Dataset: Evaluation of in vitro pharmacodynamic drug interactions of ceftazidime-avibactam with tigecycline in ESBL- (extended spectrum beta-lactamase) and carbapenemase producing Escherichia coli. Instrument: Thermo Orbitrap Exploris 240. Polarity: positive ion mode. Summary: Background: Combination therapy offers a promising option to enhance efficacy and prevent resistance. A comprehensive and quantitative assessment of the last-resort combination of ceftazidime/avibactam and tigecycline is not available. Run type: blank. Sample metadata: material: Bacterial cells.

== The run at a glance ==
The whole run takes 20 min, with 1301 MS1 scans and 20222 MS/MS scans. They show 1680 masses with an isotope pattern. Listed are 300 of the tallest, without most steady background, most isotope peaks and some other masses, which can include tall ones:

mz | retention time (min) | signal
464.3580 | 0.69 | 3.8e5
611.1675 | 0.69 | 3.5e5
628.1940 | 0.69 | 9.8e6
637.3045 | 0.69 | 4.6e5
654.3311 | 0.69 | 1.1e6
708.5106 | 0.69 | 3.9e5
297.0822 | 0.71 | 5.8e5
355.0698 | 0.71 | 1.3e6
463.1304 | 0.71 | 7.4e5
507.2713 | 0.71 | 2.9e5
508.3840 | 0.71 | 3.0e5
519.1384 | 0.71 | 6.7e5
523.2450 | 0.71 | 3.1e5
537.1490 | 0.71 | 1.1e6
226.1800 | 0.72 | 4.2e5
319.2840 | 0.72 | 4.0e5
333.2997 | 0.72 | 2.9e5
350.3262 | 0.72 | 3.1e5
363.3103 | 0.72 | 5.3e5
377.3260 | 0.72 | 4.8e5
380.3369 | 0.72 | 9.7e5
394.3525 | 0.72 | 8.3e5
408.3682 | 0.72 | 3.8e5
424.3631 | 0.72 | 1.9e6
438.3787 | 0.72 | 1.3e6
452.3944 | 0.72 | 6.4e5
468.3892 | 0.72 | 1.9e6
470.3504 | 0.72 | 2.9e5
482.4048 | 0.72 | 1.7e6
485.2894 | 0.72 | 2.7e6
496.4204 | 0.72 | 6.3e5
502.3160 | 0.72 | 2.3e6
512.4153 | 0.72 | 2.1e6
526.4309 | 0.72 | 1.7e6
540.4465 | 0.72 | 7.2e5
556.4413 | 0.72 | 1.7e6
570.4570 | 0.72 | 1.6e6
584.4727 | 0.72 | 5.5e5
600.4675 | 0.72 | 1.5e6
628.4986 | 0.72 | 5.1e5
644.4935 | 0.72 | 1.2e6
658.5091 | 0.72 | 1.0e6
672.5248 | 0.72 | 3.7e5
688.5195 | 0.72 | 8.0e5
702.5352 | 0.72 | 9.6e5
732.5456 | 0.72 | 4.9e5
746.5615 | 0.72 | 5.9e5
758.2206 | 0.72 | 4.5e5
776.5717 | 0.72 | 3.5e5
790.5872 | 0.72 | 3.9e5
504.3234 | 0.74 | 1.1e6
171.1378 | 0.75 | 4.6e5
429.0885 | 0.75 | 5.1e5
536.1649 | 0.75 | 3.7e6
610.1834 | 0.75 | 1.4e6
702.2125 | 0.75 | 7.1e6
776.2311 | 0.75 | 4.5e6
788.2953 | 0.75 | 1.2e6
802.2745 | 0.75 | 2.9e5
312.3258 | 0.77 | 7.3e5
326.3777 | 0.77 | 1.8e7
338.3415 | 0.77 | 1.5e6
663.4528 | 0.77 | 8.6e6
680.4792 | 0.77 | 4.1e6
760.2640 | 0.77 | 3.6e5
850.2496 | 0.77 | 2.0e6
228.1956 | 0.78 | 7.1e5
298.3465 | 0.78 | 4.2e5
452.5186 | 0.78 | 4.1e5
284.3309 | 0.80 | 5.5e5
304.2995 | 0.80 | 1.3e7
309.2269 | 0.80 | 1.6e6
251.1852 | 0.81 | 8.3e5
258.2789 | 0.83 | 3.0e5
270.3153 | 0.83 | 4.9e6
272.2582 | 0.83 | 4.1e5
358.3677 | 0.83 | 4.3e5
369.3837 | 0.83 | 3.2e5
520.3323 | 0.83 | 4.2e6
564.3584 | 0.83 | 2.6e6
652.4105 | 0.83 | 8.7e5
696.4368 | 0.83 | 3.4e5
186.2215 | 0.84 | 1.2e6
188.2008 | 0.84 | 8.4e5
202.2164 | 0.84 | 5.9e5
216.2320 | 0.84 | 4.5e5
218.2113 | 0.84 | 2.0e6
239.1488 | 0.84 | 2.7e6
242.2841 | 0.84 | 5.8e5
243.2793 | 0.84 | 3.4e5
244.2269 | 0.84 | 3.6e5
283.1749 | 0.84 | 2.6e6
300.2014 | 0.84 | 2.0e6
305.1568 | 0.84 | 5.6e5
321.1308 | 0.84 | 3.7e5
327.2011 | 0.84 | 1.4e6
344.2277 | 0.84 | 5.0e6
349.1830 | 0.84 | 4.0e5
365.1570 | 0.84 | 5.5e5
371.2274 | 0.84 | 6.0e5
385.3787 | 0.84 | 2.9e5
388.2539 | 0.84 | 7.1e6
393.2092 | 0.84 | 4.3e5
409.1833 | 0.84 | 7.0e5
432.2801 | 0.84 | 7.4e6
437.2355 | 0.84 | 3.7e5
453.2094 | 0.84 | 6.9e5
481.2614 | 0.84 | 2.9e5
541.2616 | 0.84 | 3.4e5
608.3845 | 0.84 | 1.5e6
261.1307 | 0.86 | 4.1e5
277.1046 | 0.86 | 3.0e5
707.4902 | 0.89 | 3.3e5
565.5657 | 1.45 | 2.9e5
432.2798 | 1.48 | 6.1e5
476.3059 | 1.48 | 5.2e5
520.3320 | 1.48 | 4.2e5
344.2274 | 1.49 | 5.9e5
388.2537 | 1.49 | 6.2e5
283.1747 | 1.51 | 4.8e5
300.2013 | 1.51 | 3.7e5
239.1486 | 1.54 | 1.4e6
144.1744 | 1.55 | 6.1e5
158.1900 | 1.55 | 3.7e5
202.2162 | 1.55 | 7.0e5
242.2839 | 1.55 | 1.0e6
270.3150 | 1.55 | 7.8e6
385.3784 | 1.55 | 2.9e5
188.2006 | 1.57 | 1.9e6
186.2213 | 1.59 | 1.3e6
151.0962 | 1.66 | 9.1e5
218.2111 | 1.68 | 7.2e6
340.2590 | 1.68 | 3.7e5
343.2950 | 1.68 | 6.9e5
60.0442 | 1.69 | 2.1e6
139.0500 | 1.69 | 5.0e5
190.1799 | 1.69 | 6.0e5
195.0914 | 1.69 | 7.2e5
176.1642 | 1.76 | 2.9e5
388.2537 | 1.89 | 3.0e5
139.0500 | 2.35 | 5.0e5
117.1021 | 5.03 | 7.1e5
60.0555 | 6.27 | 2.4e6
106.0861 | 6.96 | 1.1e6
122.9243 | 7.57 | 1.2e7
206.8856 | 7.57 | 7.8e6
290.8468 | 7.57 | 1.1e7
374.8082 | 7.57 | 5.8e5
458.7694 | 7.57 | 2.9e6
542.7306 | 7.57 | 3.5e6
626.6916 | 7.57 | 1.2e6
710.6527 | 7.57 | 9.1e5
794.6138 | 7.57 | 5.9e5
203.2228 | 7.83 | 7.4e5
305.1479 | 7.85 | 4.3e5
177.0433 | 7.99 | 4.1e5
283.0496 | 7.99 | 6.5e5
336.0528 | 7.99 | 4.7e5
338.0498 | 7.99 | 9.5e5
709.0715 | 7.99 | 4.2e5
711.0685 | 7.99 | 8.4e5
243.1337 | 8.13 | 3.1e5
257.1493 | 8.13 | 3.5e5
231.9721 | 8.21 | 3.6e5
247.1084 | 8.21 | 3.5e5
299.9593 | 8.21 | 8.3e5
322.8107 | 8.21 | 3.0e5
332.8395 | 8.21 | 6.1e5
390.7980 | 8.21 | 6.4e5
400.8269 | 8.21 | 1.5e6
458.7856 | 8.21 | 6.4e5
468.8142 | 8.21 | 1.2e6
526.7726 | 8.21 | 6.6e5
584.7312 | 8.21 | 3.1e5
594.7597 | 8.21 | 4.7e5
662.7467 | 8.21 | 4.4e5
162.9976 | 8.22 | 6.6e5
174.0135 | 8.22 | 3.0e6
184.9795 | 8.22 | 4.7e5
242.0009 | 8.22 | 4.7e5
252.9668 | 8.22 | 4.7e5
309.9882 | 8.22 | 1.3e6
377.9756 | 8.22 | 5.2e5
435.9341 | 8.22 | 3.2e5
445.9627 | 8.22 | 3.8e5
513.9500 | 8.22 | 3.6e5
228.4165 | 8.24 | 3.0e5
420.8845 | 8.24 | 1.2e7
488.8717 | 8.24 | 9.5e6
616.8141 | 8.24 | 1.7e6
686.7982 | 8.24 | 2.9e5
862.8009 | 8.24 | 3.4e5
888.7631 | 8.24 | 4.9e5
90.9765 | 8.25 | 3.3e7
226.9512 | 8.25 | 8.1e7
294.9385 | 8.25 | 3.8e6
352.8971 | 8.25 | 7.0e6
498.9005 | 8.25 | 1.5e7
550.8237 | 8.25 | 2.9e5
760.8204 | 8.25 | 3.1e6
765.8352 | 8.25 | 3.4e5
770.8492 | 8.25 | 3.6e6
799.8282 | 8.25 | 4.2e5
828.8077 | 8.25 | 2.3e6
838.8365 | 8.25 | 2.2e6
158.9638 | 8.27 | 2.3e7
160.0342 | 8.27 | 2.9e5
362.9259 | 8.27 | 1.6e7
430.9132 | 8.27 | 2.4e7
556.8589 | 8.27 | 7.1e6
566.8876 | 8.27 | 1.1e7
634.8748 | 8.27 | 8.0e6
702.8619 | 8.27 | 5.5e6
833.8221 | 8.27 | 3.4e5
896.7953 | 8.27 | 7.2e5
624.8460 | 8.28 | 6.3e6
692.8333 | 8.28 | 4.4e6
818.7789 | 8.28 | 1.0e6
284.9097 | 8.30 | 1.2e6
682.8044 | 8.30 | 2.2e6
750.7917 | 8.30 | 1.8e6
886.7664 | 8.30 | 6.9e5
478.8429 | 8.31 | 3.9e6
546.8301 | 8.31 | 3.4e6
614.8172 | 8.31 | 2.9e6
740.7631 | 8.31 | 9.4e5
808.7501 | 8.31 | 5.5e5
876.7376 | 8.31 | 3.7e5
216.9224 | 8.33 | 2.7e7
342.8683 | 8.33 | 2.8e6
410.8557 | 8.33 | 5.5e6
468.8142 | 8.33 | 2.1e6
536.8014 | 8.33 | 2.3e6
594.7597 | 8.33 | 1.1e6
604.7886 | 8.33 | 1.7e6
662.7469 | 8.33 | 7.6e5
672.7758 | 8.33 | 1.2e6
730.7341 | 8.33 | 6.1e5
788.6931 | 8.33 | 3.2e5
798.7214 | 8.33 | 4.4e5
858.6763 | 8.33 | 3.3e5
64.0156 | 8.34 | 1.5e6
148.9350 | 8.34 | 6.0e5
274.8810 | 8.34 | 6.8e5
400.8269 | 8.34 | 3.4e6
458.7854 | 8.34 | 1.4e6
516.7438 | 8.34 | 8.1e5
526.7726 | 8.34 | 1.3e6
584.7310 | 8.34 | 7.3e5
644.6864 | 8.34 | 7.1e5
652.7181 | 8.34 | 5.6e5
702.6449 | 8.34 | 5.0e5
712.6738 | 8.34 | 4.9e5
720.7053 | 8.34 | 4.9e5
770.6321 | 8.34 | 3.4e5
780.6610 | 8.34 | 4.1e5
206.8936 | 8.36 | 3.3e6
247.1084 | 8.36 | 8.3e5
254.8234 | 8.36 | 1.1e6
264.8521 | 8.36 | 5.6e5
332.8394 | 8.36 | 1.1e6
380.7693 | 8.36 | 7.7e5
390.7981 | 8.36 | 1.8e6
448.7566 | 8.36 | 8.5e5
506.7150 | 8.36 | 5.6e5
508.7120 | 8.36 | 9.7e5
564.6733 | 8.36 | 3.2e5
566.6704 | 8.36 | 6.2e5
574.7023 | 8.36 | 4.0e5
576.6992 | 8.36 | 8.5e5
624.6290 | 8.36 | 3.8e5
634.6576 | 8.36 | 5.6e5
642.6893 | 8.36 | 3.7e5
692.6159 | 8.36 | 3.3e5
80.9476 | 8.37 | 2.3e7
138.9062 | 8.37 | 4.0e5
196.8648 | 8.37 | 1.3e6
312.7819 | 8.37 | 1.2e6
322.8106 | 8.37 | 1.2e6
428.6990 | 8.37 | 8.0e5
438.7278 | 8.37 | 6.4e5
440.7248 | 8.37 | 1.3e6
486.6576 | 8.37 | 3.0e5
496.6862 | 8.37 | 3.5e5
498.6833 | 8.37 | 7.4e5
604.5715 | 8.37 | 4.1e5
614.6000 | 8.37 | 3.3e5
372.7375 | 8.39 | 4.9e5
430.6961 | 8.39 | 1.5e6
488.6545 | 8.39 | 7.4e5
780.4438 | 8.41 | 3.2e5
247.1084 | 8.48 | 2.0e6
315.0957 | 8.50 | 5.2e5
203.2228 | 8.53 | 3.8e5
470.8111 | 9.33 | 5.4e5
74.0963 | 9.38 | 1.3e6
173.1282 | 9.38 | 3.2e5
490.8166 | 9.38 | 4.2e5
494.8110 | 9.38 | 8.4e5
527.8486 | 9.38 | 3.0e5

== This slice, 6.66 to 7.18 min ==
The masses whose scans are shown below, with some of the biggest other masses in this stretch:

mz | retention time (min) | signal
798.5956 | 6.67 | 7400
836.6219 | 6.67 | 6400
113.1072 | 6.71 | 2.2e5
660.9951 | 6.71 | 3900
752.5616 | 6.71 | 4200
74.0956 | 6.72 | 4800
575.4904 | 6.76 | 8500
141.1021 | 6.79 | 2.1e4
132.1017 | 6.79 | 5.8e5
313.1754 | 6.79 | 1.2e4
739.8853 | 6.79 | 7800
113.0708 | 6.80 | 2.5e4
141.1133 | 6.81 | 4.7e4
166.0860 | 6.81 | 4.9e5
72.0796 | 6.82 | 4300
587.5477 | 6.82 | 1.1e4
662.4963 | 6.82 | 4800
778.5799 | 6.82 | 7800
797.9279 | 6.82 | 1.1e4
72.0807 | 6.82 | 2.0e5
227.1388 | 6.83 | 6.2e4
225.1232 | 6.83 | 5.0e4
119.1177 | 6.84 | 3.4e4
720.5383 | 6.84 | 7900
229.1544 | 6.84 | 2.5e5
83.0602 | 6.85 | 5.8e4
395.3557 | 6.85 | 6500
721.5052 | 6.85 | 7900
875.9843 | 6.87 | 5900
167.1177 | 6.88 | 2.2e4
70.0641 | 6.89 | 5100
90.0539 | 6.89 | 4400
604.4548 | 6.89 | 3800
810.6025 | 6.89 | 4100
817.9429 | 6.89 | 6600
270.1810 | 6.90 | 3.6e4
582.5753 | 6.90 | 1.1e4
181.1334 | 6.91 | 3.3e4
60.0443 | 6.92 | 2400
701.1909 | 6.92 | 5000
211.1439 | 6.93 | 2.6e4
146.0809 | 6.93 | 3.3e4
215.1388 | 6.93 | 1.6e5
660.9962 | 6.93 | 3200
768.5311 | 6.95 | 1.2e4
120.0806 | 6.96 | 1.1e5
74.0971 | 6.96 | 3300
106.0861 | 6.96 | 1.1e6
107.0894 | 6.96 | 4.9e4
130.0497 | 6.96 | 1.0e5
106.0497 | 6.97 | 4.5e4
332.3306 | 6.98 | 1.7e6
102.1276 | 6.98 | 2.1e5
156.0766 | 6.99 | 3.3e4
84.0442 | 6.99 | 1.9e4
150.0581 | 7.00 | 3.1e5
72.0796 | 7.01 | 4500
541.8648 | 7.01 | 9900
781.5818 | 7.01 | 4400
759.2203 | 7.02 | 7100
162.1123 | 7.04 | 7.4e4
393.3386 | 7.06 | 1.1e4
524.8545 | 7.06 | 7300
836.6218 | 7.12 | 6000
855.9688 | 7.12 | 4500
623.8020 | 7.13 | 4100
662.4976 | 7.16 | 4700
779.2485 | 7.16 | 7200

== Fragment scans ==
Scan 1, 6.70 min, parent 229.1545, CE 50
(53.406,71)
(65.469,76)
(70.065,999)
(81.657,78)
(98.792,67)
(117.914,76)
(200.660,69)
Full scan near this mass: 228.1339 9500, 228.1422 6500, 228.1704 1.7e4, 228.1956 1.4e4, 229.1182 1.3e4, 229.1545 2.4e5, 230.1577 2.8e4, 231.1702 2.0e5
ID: Composition C11H21N2O3+; not identified further. A better scan would help confirm this. Confidence 0.91.
Peak assignments:
70.065 C4H8N+

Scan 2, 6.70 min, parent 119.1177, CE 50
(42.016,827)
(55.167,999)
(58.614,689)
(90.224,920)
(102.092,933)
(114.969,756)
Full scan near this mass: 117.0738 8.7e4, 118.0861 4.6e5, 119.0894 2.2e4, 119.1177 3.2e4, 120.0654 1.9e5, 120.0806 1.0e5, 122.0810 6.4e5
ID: Ion C5H15N2O+, likely [M+H]+ of C5H14N2O; structure open. Much of the strong signal is not assigned to this ion.

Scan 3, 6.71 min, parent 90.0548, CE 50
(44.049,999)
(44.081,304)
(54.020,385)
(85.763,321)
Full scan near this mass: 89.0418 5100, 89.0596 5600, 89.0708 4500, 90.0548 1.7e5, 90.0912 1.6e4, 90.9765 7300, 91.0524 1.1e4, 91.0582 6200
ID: Composition C3H8NO2+; not identified further. A better scan would help confirm this. Much of the strong signal is not assigned to this ion.

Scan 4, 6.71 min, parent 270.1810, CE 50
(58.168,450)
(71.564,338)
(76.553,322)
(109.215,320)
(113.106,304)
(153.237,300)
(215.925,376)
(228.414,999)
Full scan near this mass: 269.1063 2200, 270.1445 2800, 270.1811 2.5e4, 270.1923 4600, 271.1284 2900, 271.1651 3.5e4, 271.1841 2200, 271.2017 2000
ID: Composition C13H24N3O3+; not identified further. A better scan would help confirm this. Much of the strong signal is not assigned to this ion.

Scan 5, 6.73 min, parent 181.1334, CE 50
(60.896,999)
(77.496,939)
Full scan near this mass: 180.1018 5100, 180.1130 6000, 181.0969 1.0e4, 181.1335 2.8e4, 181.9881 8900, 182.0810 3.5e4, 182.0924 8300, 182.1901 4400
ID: Composition C10H17N2O+; not identified further. A better scan would help confirm this. Much of the strong signal is not assigned to this ion.

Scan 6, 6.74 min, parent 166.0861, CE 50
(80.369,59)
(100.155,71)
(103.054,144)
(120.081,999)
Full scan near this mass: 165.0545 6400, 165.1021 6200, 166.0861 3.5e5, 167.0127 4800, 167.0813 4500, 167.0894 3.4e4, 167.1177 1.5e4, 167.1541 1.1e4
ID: Likely Phenylalanine, NC(Cc1ccccc1)C(=O)O (C9H11NO2, [M+H]+). Confidence 0.89. Class: Carboxylic acids and derivatives. A better scan would help confirm this.
Possible structures for C9H11NO2 [M+H]+ (probability):
Phenylalanine, NC(Cc1ccccc1)C(=O)O: 0.89
not listed: 0.11
Peak assignments:
103.054 C8H7+ loss of CH5NO2
120.081 C8H10N+ phenylalanine immonium

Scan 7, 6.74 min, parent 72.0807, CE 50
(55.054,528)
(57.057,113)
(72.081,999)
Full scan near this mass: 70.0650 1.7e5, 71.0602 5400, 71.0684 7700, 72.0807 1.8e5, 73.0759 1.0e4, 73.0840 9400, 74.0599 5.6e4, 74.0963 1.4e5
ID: Composition C4H10N+; not identified further. May be an in-source fragment. Confidence 1.00.
Peak assignments:
55.054 C4H7+ loss of NH3
72.081 C4H10N+ precursor

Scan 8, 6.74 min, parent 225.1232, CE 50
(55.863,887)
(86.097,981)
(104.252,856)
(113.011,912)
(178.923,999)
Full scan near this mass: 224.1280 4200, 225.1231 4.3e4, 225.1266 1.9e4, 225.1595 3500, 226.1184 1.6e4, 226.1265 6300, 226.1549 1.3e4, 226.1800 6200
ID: Composition C11H17N2O3+; not identified further. A better scan would help confirm this. Much of the strong signal is not assigned to this ion.

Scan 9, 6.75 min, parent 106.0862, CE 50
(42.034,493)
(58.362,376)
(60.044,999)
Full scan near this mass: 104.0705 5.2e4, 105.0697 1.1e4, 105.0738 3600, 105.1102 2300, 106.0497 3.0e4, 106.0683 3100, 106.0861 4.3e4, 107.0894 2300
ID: Likely Diethanolamine, OCCNCCO (C4H11NO2, [M+H]+). Confidence 0.84. Class: Organonitrogen compounds. A better scan would help confirm this.
Possible structures for C4H11NO2 [M+H]+ (probability):
Diethanolamine, OCCNCCO: 0.84
not listed: 0.16
Peak assignments:
42.034 C2H4N+
60.044 C2H6NO+ loss of C2H6O

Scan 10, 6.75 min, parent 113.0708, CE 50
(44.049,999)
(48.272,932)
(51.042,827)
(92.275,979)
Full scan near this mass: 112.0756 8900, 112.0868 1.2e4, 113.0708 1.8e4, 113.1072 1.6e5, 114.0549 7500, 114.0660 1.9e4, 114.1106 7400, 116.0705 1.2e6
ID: Composition C5H9N2O+; not identified further. This ion alone may not settle the call. The spectrum may be mixed.

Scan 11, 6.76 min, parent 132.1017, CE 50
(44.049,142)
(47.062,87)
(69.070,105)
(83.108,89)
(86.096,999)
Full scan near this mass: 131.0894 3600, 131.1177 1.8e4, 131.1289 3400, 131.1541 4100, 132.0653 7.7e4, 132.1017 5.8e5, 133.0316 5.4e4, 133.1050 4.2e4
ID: Ion C6H14NO2+, likely [M+H]+ of C6H13NO2; structure open. Confidence 0.81. Class: Carboxylic acids and derivatives.
Possible structures for C6H13NO2 [M+H]+ (probability):
Isoleucine, CCC(C)C(N)C(=O)O: 0.26
Leucine, CC(C)CC(N)C(=O)O: 0.07
not listed: 0.67
Peak assignments:
44.049 C2H6N+ loss of C4H8O2
69.070 C5H9+ loss of CH5NO2
86.096 C5H12N+ loss of CH2O2

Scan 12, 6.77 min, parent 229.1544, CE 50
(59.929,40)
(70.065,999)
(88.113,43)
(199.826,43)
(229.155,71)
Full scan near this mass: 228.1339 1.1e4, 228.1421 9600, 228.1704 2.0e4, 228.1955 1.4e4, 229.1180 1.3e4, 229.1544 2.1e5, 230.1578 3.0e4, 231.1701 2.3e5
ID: Best ion formula, uncertain: C11H21N2O3+. Confidence 0.83.
Peak assignments:
70.065 C4H8N+
88.113 C5H14N+
229.155 C11H21N2O3+ precursor

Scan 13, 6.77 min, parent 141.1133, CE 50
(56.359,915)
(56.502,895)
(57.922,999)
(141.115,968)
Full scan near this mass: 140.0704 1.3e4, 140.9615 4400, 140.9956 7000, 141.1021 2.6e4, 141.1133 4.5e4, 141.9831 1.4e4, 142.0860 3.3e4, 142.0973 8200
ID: Composition C6H13N4+; not identified further. A better scan would help confirm this. Much of the strong signal is not assigned to this ion.

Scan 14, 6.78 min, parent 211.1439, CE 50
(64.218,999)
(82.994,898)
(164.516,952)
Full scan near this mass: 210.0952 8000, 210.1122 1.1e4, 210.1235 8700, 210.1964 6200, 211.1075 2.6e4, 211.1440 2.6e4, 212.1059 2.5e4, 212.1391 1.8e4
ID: Composition C11H19N2O2+; not identified further. A better scan would help confirm this. Much of the strong signal is not assigned to this ion. The spectrum may be mixed.

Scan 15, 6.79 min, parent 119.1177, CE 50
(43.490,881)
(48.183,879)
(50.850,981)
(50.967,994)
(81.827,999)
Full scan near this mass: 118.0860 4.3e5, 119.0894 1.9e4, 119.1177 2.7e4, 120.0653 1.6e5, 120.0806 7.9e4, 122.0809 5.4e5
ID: Composition C5H15N2O+; not identified further. A better scan would help confirm this. Much of the strong signal is not assigned to this ion.

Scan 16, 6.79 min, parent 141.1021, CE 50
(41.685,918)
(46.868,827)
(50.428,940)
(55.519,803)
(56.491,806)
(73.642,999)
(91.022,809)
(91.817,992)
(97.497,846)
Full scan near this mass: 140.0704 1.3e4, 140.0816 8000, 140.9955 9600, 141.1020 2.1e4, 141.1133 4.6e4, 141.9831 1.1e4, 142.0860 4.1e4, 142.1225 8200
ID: Best ion formula, uncertain: C7H13N2O+. This ion alone may not settle the call. Much of the strong signal is not assigned to this ion. The spectrum may be mixed.

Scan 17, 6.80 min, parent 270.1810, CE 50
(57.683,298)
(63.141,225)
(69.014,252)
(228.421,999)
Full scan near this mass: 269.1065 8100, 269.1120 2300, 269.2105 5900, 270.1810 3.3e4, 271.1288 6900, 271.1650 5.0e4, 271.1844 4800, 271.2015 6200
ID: Composition C13H24N3O3+; not identified further. A better scan would help confirm this. Much of the strong signal is not assigned to this ion.

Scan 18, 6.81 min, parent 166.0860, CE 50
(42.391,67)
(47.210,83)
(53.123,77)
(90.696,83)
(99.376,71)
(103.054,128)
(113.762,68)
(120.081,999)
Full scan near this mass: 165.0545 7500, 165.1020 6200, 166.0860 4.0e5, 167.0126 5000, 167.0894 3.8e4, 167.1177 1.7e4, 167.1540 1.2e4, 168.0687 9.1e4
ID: Likely Phenylalanine, NC(Cc1ccccc1)C(=O)O (C9H11NO2, [M+H]+). Confidence 0.89. Class: Carboxylic acids and derivatives. A better scan would help confirm this.
Possible structures for C9H11NO2 [M+H]+ (probability):
Phenylalanine, NC(Cc1ccccc1)C(=O)O: 0.89
not listed: 0.11
Peak assignments:
103.054 C8H7+ loss of CH5NO2
120.081 C8H10N+ phenylalanine immonium

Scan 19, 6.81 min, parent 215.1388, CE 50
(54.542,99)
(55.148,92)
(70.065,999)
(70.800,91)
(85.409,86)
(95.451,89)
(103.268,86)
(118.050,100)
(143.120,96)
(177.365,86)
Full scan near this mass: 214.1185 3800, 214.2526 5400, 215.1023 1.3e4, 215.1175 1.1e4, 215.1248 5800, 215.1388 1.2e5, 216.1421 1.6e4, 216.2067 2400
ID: Best ion formula, uncertain: C10H19N2O3+. Confidence 0.85.
Peak assignments:
70.065 C4H8N+
118.050 C4H8NO3+ loss of C6H11N

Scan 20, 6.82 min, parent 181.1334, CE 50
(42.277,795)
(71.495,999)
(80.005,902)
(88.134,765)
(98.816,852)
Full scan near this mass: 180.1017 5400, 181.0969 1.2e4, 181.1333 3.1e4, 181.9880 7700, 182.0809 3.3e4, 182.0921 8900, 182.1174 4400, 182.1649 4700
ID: Composition C10H17N2O+; not identified further. A better scan would help confirm this. Much of the strong signal is not assigned to this ion.

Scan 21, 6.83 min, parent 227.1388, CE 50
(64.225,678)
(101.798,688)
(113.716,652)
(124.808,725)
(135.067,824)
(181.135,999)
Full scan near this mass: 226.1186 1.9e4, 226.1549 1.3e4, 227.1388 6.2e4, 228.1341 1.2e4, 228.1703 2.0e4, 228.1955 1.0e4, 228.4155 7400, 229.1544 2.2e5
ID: Composition C11H19N2O3+; not identified further. A better scan would help confirm this. Much of the strong signal is not assigned to this ion.

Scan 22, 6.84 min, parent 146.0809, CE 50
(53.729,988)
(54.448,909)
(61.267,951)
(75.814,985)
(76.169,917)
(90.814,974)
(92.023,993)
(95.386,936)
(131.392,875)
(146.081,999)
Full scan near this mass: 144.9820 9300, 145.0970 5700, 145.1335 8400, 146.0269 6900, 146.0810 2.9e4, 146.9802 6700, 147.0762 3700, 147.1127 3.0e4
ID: Best ion formula, uncertain: C6H12NO3+. This ion alone may not settle the call. Much of the strong signal is not assigned to this ion.

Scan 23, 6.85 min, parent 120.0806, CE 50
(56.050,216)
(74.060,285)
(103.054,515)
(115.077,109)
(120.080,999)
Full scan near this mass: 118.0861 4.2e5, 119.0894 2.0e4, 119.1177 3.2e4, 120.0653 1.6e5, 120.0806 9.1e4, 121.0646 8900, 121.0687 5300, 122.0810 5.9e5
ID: Composition C8H10N+; not identified further. Confidence 0.98.
Peak assignments:
56.050 C3H6N+ loss of C5H4
103.054 C8H7+ loss of NH3
120.080 C8H10N+ precursor

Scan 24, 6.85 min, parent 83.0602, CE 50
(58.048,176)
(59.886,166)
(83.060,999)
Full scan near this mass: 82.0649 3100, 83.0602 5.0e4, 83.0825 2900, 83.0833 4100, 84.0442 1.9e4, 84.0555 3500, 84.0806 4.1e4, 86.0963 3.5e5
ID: Composition C4H7N2+; not identified further. May be an in-source fragment.

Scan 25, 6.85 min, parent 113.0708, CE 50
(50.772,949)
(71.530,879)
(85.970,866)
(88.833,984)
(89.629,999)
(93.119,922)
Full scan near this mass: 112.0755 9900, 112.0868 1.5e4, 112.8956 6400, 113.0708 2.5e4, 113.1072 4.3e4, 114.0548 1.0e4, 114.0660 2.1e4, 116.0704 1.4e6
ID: Best ion formula, uncertain: C5H9N2O+. This ion alone may not settle the call. Much of the strong signal is not assigned to this ion. The spectrum may be mixed.

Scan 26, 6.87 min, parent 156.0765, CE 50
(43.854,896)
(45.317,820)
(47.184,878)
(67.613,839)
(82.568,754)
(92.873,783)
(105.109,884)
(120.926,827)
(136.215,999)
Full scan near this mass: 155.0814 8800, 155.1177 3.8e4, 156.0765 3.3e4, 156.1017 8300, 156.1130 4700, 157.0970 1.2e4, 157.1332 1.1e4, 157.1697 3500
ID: Composition C6H10N3O2+; not identified further. A better scan would help confirm this. Much of the strong signal is not assigned to this ion.

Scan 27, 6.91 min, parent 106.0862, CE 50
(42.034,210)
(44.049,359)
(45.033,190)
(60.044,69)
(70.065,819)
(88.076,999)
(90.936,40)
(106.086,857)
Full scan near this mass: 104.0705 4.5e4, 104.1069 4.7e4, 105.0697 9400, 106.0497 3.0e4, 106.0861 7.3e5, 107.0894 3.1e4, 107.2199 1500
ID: Level 2: Diethanolamine | C4H11NO2 | [M+H]+ | OCCNCCO. (Organic nitrogen compounds / Organonitrogen compounds).
Peak assignments:
42.034 C2H4N+
44.049 C2H6N+ loss of C2H6O2
45.033 C2H5O+ loss of C2H7NO
70.065 C4H8N+ loss of 2 H2O
88.076 C4H10NO+ loss of H2O
106.086 C4H12NO2+ precursor

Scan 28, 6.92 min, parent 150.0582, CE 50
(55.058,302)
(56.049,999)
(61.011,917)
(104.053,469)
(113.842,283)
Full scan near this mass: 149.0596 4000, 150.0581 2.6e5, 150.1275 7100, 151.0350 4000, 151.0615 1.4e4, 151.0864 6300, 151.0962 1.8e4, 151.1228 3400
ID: Ion C5H12NO2S+, likely [M+H]+ of C5H11NO2S; structure open. Confidence 0.81.
Possible structures for C5H11NO2S [M+H]+ (probability):
Methionine, CSCCC(N)C(=O)O: 0.32
not listed: 0.68
Peak assignments:
56.049 C3H6N+ loss of C2H6O2S
61.011 C2H5S+ loss of C3H7NO2
104.053 C4H10NS+ loss of CH2O2

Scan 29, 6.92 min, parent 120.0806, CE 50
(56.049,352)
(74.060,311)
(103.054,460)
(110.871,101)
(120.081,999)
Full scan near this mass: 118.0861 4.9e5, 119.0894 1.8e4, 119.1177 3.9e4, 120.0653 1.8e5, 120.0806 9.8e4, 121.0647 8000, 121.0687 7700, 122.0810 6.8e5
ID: Composition C8H10N+; not identified further. Confidence 0.98.
Peak assignments:
56.049 C3H6N+ loss of C5H4
103.054 C8H7+ loss of NH3
120.081 C8H10N+ precursor

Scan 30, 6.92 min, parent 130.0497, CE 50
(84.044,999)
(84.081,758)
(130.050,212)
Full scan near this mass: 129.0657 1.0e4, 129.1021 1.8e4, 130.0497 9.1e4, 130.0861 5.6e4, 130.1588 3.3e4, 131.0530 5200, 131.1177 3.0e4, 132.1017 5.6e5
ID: Composition C5H8NO3+; not identified further. Confidence 0.99.
Possible structures for C5H7NO3 [M+H]+ (probability):
Pyroglutamic acid, O=C1CCC(C(=O)O)N1: 0.18
not listed: 0.82
Peak assignments:
84.044 C4H6NO+ loss of CH2O2
130.050 C5H8NO3+ precursor

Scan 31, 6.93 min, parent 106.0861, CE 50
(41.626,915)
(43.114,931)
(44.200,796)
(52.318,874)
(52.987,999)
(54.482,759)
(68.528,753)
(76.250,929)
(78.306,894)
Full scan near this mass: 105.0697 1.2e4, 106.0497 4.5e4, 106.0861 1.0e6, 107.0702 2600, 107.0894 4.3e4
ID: Composition C4H12NO2+; not identified further. A better scan would help confirm this. Much of the strong signal is not assigned to this ion.

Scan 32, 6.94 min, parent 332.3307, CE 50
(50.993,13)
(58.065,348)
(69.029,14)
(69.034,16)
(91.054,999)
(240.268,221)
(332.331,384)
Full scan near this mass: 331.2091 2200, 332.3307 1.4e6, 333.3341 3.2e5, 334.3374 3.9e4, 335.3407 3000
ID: Composition C23H42N+; not identified further. Confidence 1.00. Class: Benzene and substituted derivatives.
Peak assignments:
58.065 C3H8N+
91.054 C7H7+
240.268 C16H34N+ loss of C7H8
332.331 C23H42N+ precursor

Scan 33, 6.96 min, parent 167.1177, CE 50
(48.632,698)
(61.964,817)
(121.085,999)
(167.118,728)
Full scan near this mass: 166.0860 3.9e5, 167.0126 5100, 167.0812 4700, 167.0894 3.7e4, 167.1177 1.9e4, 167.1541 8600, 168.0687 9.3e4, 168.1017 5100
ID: Best ion formula, uncertain: C9H15N2O+. May be an in-source fragment. Much of the strong signal is not assigned to this ion. The spectrum may be mixed.

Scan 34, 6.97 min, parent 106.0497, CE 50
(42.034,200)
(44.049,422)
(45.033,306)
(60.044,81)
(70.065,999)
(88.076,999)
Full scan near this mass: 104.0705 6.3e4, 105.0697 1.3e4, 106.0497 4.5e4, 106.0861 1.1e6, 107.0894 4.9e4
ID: Ion C3H8NO3+, likely [M+H]+ of C3H7NO3; structure open. Much of the strong signal is not assigned to this ion. The spectrum may be mixed.

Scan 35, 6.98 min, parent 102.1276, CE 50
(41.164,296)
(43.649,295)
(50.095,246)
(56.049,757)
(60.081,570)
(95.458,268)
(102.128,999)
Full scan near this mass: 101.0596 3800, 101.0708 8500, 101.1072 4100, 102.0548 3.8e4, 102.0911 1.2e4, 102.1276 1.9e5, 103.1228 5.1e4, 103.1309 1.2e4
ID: Composition C6H16N+; not identified further. A better scan would help confirm this.

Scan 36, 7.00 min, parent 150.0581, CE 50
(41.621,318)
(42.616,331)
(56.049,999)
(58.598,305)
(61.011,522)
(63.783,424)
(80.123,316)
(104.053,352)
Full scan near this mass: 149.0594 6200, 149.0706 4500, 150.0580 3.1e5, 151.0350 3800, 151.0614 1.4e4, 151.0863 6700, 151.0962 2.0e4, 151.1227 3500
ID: Ion C5H12NO2S+, likely [M+H]+ of C5H11NO2S; structure open. Confidence 0.74.
Possible structures for C5H11NO2S [M+H]+ (probability):
Methionine, CSCCC(N)C(=O)O: 0.32
not listed: 0.68
Peak assignments:
56.049 C3H6N+ loss of C2H6O2S
61.011 C2H5S+ loss of C3H7NO2
104.053 C4H10NS+ loss of CH2O2

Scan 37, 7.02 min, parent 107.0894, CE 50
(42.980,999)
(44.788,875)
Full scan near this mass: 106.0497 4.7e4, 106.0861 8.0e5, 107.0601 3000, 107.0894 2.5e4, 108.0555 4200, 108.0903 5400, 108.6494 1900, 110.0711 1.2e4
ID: Composition C4H12NO2+; not identified further. What was isolated is the M+1 isotope of that ion.

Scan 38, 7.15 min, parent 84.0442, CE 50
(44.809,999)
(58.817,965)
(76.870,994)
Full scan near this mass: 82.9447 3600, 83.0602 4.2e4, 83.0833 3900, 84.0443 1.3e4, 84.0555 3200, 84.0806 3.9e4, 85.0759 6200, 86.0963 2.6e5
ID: Best ion formula, uncertain: C4H6NO+. A better scan would help confirm this. The spectrum may be mixed.

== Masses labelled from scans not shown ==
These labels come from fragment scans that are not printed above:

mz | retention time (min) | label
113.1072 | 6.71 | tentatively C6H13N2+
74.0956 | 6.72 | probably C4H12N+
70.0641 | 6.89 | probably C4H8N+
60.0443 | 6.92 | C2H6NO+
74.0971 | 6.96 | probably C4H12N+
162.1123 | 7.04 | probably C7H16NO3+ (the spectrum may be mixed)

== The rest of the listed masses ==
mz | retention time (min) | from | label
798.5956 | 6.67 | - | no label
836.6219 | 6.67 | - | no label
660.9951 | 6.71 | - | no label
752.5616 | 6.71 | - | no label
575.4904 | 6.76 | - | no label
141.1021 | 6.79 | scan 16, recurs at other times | tentatively C7H13N2O+ (the spectrum may be mixed) (perhaps background, or a peak's tail)
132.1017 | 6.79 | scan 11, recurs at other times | probably C6H13NO2 [M+H]+ (perhaps background, or a peak's tail)
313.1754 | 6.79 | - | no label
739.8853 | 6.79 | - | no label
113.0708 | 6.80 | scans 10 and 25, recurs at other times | probably C5H9N2O+ (the spectrum may be mixed) (perhaps background, or a peak's tail)
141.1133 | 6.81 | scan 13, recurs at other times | probably C6H13N4+ (the spectrum may be mixed) (perhaps background, or a peak's tail)
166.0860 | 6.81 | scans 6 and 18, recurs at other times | likely Phenylalanine, C9H11NO2 [M+H]+ (perhaps background, or a peak's tail)
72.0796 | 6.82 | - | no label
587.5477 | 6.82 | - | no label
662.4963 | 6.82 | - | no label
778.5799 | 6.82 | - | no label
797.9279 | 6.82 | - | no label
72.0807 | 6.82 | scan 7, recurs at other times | C4H10N+ (perhaps background, or a peak's tail)
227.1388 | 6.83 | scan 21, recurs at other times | probably C11H19N2O3+ (the spectrum may be mixed) (perhaps background, or a peak's tail)
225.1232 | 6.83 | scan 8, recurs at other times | probably C11H17N2O3+ (the spectrum may be mixed) (perhaps background, or a peak's tail)
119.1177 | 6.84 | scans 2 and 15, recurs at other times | probably C5H14N2O [M+H]+ (the spectrum may be mixed) (perhaps background, or a peak's tail)
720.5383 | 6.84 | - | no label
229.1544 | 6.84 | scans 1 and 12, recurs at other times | probably C11H21N2O3+ (perhaps background, or a peak's tail)
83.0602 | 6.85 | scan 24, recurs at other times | probably C4H7N2+ (perhaps background, or a peak's tail)
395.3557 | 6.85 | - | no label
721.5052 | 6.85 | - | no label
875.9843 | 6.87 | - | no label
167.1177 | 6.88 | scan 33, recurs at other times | tentatively C9H15N2O+ (the spectrum may be mixed) (perhaps background, or a peak's tail)
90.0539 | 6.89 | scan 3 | probably C3H8NO2+ (the spectrum may be mixed)
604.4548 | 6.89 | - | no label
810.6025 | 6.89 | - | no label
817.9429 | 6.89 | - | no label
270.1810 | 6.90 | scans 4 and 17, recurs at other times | probably C13H24N3O3+ (the spectrum may be mixed) (perhaps background, or a peak's tail)
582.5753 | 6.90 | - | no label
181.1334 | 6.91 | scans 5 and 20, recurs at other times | probably C10H17N2O+ (the spectrum may be mixed) (perhaps background, or a peak's tail)
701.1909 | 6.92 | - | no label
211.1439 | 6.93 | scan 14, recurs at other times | probably C11H19N2O2+ (the spectrum may be mixed) (perhaps background, or a peak's tail)
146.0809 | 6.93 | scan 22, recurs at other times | tentatively C6H12NO3+ (the spectrum may be mixed) (perhaps background, or a peak's tail)
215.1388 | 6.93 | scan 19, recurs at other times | tentatively C10H19N2O3+ (perhaps background, or a peak's tail)
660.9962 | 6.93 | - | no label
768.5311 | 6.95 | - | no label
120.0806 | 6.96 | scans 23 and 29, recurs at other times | C8H10N+ (perhaps background, or a peak's tail)
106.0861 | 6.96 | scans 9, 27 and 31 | likely Diethanolamine, C4H11NO2 [M+H]+, usually a lab contaminant
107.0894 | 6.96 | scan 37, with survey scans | probably an isotope peak of 106.0861
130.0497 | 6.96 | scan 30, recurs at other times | C5H8NO3+ (perhaps background, or a peak's tail)
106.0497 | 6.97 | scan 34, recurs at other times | probably C3H7NO3 [M+H]+ (the spectrum may be mixed) (perhaps background, or a peak's tail)
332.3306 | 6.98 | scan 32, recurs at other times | C23H42N+ (perhaps background, or a peak's tail)
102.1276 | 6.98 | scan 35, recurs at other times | probably C6H16N+ (perhaps background, or a peak's tail)
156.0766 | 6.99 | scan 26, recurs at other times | probably C6H10N3O2+ (the spectrum may be mixed) (perhaps background, or a peak's tail)
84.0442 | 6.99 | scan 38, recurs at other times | tentatively C4H6NO+ (the spectrum may be mixed) (perhaps background, or a peak's tail)
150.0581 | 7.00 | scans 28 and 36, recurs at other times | probably C5H11NO2S [M+H]+ (perhaps background, or a peak's tail)
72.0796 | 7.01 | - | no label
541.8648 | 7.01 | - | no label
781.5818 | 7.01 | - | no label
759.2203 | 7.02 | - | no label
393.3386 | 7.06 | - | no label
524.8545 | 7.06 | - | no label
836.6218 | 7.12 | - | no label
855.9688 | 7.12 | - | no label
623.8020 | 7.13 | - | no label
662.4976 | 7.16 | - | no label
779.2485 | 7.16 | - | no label